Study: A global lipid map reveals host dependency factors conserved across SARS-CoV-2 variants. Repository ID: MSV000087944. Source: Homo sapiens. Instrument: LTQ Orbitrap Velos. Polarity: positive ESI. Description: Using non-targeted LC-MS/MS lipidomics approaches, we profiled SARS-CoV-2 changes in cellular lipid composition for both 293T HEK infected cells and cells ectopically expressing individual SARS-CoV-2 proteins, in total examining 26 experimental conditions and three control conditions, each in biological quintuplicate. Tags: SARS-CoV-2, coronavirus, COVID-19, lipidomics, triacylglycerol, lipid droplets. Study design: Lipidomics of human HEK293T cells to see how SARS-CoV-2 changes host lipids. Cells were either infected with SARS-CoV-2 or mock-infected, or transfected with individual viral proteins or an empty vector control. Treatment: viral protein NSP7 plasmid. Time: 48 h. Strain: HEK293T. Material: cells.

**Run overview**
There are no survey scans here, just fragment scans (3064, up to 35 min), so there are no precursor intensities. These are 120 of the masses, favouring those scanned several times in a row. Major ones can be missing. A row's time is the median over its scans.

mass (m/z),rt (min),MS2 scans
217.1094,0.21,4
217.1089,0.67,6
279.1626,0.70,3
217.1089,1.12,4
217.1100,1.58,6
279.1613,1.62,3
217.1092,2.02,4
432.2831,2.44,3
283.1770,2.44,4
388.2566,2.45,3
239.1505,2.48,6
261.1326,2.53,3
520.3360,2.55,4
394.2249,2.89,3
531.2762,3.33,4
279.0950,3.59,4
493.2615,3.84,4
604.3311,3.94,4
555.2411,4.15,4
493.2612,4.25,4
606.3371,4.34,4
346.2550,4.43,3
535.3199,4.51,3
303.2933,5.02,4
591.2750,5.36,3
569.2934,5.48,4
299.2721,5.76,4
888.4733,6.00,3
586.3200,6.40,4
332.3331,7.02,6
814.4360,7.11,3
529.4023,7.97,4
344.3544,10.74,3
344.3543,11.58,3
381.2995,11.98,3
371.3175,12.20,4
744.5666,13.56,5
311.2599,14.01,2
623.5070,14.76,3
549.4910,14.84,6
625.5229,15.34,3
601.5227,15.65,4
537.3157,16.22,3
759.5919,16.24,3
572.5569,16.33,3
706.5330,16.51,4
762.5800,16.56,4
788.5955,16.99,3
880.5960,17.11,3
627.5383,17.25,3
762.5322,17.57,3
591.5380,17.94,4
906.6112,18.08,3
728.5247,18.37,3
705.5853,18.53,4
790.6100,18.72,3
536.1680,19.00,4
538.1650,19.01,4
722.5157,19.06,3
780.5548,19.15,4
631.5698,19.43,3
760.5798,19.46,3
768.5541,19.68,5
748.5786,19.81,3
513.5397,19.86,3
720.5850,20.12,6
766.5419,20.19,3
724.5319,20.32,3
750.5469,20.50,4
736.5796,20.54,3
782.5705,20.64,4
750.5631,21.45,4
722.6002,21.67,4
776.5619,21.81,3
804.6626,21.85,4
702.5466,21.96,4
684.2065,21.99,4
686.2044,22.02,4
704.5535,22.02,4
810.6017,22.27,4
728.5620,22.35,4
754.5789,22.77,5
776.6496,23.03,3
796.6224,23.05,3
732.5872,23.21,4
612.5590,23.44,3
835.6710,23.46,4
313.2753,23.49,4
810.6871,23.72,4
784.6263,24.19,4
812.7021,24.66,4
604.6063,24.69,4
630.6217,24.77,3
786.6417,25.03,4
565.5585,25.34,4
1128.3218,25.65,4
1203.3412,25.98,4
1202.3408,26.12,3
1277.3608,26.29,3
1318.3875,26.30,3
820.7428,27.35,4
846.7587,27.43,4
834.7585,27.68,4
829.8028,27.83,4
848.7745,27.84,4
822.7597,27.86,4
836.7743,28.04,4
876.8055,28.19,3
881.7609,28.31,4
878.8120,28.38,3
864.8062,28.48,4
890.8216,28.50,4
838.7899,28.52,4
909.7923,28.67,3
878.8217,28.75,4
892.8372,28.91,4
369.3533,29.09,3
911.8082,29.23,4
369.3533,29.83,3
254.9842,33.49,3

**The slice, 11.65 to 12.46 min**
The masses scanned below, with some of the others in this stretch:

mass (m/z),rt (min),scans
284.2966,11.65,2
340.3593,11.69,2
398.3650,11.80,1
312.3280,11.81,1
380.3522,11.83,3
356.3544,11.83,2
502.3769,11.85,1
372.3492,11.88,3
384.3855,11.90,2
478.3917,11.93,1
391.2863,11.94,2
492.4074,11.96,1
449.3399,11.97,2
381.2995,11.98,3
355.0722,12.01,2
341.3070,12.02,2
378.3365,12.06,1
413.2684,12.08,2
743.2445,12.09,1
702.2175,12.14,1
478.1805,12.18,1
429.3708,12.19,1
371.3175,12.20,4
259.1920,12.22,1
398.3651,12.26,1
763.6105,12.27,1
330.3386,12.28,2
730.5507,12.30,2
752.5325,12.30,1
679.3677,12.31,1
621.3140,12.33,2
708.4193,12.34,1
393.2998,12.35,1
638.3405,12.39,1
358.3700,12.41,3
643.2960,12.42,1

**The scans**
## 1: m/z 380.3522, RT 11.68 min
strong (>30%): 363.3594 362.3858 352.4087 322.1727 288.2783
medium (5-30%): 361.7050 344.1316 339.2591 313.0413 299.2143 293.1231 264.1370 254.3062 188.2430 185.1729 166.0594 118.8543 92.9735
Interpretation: Ion formula probably C22H47NNaO2+. Another ion of the same compound would help confirm this. Much of the strong signal is not assigned to this ion.

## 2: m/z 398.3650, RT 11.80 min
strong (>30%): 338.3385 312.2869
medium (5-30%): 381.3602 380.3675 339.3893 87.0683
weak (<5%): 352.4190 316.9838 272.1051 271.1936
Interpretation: Ion formula probably C24H48NO3+. A better scan would help confirm this.

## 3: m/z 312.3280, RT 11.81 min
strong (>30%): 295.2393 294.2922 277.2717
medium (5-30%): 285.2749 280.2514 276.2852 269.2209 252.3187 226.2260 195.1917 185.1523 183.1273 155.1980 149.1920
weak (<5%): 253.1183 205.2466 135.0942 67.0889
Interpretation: Ion formula probably C20H42NO+. Much of the strong signal is not assigned to this ion.

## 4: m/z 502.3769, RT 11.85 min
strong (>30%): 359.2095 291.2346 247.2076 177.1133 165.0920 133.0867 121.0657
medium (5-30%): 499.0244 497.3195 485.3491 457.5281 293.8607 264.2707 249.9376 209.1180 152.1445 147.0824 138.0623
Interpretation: Tentatively CCCCCCCCCc1ccc(OCCOCCOCCOCCOCCOCCO)cc1 or a related isomer (C27H48O7, [M+NH4]+). Confidence 0.51.
Ranked candidates for C27H48O7 [M+NH4]+: CCCCCCCCCc1ccc(OCCOCCOCCOCCOCCOCCO)cc1: 0.37; CCCCCCC(C)(C)c1ccc(OCCOCCOCCOCCOCCOCCO)cc1: 0.29; CCC(C)CCC(CC)c1ccc(OCCOCCOCCOCCOCCOCCO)cc1: 0.04; none of these: 0.30
Peaks: 485.3491 C27H49O7+; 359.2095 C18H31O7+; 264.2707 C18H34N+; 247.2076 C17H27O+; 209.1180 C12H17O3+; 165.0920 C10H13O2+; 152.1445 C10H18N+; 121.0657 C8H9O+

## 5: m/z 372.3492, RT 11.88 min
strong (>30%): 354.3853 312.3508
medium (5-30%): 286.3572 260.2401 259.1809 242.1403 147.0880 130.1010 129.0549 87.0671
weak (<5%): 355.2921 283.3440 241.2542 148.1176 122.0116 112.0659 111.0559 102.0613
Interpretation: Ion formula probably C22H46NO3+. Much of the strong signal is not assigned to this ion.

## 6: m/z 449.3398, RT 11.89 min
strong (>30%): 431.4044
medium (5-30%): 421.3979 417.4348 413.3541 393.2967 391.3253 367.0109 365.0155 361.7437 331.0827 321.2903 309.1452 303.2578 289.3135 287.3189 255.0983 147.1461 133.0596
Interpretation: Ion formula probably C26H45N2O4+. A better scan would help confirm this. Much of the strong signal is not assigned to this ion.

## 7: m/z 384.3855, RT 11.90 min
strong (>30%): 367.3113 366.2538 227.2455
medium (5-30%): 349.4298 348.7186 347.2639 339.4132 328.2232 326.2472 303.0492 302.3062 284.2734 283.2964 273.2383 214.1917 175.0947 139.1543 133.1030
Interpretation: Ion formula probably C24H50NO2+. Much of the strong signal is not assigned to this ion.

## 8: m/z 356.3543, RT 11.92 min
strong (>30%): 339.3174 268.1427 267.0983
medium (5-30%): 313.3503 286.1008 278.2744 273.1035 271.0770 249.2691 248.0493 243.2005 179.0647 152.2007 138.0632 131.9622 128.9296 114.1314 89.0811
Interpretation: Ion formula probably C22H46NO2+. Much of the strong signal is not assigned to this ion.

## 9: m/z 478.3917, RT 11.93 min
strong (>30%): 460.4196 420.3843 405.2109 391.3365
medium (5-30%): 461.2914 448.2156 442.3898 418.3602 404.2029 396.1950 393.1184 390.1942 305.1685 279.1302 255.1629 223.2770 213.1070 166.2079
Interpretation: Ion formula probably C29H52NO4+. A better scan would help confirm this. Much of the strong signal is not assigned to this ion.

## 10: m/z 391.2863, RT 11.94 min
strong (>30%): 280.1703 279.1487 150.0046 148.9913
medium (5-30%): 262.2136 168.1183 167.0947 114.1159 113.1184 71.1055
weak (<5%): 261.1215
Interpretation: The ion is C24H39O4+. A better scan would help confirm this. Much of the strong signal is not assigned to this ion.

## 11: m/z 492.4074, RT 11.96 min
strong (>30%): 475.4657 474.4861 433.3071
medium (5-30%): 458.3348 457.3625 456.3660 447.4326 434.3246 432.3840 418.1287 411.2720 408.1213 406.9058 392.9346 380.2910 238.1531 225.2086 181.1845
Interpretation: Ion formula probably C30H54NO4+. Much of the strong signal is not assigned to this ion.

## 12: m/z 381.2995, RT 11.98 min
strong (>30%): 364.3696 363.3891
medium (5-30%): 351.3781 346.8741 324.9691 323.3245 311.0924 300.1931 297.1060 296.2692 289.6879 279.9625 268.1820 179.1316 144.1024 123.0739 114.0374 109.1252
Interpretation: Ion formula probably C21H42NaO4+. Another ion of the same compound would help confirm this. Much of the strong signal is not assigned to this ion.

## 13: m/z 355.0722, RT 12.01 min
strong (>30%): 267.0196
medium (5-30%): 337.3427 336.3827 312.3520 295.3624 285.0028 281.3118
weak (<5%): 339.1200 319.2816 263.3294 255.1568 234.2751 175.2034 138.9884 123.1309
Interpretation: Reads as siloxane background ion. A better scan would help confirm this. Confidence 0.93.

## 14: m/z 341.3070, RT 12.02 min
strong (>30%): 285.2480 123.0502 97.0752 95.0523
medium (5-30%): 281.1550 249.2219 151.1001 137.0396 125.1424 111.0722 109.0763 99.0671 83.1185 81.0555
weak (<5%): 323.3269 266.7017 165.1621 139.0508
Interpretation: Ion formula probably C21H41O3+. A better scan would help confirm this. Much of the strong signal is not assigned to this ion.

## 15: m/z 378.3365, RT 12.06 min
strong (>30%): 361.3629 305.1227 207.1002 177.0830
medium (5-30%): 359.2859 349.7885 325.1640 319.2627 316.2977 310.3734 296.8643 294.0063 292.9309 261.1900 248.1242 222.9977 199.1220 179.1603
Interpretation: Ion formula probably C22H45NNaO2+. Another ion of the same compound would help confirm this. Much of the strong signal is not assigned to this ion.

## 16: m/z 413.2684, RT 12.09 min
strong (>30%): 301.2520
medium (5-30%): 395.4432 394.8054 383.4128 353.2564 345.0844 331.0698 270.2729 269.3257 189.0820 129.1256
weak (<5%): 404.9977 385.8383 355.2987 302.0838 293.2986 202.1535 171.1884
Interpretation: Tentatively Dioctyl Phthalate, CCCCCCCCOC(=O)c1ccccc1C(=O)OCCCCCCCC or a related isomer (C24H38O4, [M+Na]+). Confidence 0.53. Likely class: Benzene and substituted derivatives. A better scan would help confirm this.
Peaks: 301.2520 C19H34NaO+

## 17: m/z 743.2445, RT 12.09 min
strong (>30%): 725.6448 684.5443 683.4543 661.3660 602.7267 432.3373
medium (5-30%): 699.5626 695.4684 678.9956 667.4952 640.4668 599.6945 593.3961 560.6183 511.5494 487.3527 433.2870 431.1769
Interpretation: Ion formula probably C33H43O19+. A better scan would help confirm this. Much of the strong signal is not assigned to this ion.

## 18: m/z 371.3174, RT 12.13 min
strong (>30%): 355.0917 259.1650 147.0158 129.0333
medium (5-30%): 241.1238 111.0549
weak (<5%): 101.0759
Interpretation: The ion is C22H43O4+. A better scan would help confirm this. Much of the strong signal is not assigned to this ion.

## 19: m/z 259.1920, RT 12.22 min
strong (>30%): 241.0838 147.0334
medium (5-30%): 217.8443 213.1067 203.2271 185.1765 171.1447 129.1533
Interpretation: Ion formula probably C14H27O4+. A better scan would help confirm this. Much of the strong signal is not assigned to this ion.

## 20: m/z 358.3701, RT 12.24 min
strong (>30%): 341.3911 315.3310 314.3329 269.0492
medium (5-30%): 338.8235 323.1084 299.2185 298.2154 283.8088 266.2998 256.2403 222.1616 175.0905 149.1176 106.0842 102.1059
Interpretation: Ion formula probably C22H48NO2+.

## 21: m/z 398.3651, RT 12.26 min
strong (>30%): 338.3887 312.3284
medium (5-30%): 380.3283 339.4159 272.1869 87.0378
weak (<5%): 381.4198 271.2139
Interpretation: Ion formula probably C24H48NO3+. A better scan would help confirm this. Much of the strong signal is not assigned to this ion.

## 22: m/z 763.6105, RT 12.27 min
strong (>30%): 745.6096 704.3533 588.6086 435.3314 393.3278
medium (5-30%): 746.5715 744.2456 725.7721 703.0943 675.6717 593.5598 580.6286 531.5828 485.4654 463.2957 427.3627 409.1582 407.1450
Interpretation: The ion is C44H84NaO8+. Another ion of the same compound would help confirm this.

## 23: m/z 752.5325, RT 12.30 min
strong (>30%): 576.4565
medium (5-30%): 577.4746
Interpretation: Ion formula probably C40H75NNaO10+. Another ion of the same compound would help confirm this. Confidence 0.83.
Peaks: 577.4746 C35H63NO5+•

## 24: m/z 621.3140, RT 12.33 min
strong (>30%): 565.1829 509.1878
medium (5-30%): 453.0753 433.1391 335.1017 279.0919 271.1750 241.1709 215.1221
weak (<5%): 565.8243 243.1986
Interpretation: The ion is C33H51O7P2+. A better scan would help confirm this. Much of the strong signal is not assigned to this ion.

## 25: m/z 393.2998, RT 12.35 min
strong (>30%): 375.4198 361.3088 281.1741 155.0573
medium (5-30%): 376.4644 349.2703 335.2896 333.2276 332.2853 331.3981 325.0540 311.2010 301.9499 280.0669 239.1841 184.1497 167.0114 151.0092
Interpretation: The ion is C22H42NaO4+. Another ion of the same compound would help confirm this. Much of the strong signal is not assigned to this ion.

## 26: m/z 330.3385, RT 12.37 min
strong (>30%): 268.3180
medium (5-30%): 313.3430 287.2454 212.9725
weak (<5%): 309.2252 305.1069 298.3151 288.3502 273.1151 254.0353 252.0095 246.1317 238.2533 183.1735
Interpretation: Ion formula probably C20H44NO2+. Much of the strong signal is not assigned to this ion.

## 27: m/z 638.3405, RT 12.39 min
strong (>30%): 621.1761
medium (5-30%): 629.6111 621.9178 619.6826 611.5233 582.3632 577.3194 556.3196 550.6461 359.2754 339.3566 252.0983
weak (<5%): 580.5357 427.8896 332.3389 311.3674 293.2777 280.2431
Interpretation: Ion formula probably C33H54NO7P2+. Another ion of the same compound would help confirm this. Much of the strong signal is not assigned to this ion.

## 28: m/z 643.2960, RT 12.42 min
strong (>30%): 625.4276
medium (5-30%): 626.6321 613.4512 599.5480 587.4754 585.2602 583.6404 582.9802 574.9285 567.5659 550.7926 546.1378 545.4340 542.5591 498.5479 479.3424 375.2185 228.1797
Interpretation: The ion is C33H50NaO7P2+. Another ion of the same compound would help confirm this.

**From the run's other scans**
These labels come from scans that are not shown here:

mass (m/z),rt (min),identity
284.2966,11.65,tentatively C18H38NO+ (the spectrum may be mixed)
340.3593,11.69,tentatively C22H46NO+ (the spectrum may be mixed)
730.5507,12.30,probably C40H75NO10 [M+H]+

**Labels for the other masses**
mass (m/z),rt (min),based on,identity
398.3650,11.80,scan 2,tentatively C24H48NO3+
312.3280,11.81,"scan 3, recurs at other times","tentatively C20H42NO+ (the spectrum may be mixed) (perhaps background, or a peak's tail)"
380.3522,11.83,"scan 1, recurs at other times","tentatively C22H47NNaO2+ (the spectrum may be mixed) (perhaps background, or a peak's tail)"
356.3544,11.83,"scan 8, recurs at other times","tentatively C22H46NO2+ (the spectrum may be mixed) (perhaps background, or a peak's tail)"
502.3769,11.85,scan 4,"tentatively CCCCCCCCCc1ccc(OCCOCCOCCOCCOCCOCCO)cc1 or an isomer, C27H48O7 [M+NH4]+, usually a lab contaminant"
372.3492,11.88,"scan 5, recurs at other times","tentatively C22H46NO3+ (the spectrum may be mixed) (perhaps background, or a peak's tail)"
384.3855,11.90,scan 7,tentatively C24H50NO2+ (the spectrum may be mixed)
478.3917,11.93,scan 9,tentatively C29H52NO4+ (the spectrum may be mixed)
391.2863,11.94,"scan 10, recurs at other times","probably C24H39O4+ (the spectrum may be mixed) (perhaps background, or a peak's tail)"
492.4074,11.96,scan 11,tentatively C30H54NO4+ (the spectrum may be mixed)
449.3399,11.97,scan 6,tentatively C26H45N2O4+ (the spectrum may be mixed)
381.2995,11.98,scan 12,tentatively C21H42NaO4+ (the spectrum may be mixed)
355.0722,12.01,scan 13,probably a siloxane background ion
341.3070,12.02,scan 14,tentatively C21H41O3+ (the spectrum may be mixed)
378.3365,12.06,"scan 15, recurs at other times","tentatively C22H45NNaO2+ (the spectrum may be mixed) (perhaps background, or a peak's tail)"
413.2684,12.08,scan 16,"tentatively Dioctyl Phthalate or an isomer, C24H38O4 [M+Na]+, usually a lab contaminant"
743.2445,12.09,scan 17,tentatively C33H43O19+ (the spectrum may be mixed)
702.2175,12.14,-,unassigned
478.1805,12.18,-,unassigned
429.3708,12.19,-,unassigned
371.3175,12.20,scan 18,probably C22H43O4+ (the spectrum may be mixed)
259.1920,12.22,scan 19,tentatively C14H27O4+ (the spectrum may be mixed)
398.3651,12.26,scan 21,tentatively C24H48NO3+ (the spectrum may be mixed)
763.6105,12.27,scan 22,probably C44H84NaO8+
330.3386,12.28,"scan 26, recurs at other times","tentatively C20H44NO2+ (the spectrum may be mixed) (perhaps background, or a peak's tail)"
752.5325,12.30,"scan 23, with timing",probably [M+Na]+ of the molecule that gives 730.5507 (C40H75NO10)
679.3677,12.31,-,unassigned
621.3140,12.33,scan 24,probably C33H51O7P2+ (the spectrum may be mixed)
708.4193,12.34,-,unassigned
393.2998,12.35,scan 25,probably C22H42NaO4+ (the spectrum may be mixed)
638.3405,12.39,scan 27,tentatively C33H54NO7P2+ (the spectrum may be mixed)
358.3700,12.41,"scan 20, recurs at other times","tentatively C22H48NO2+ (perhaps background, or a peak's tail)"
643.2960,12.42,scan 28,probably C33H50NaO7P2+

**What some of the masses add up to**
- At 12.30 min, 2 masses probably come from one molecule, C40H75NO10: 730.5507 [M+H]+ and 752.5325 [M+Na]+.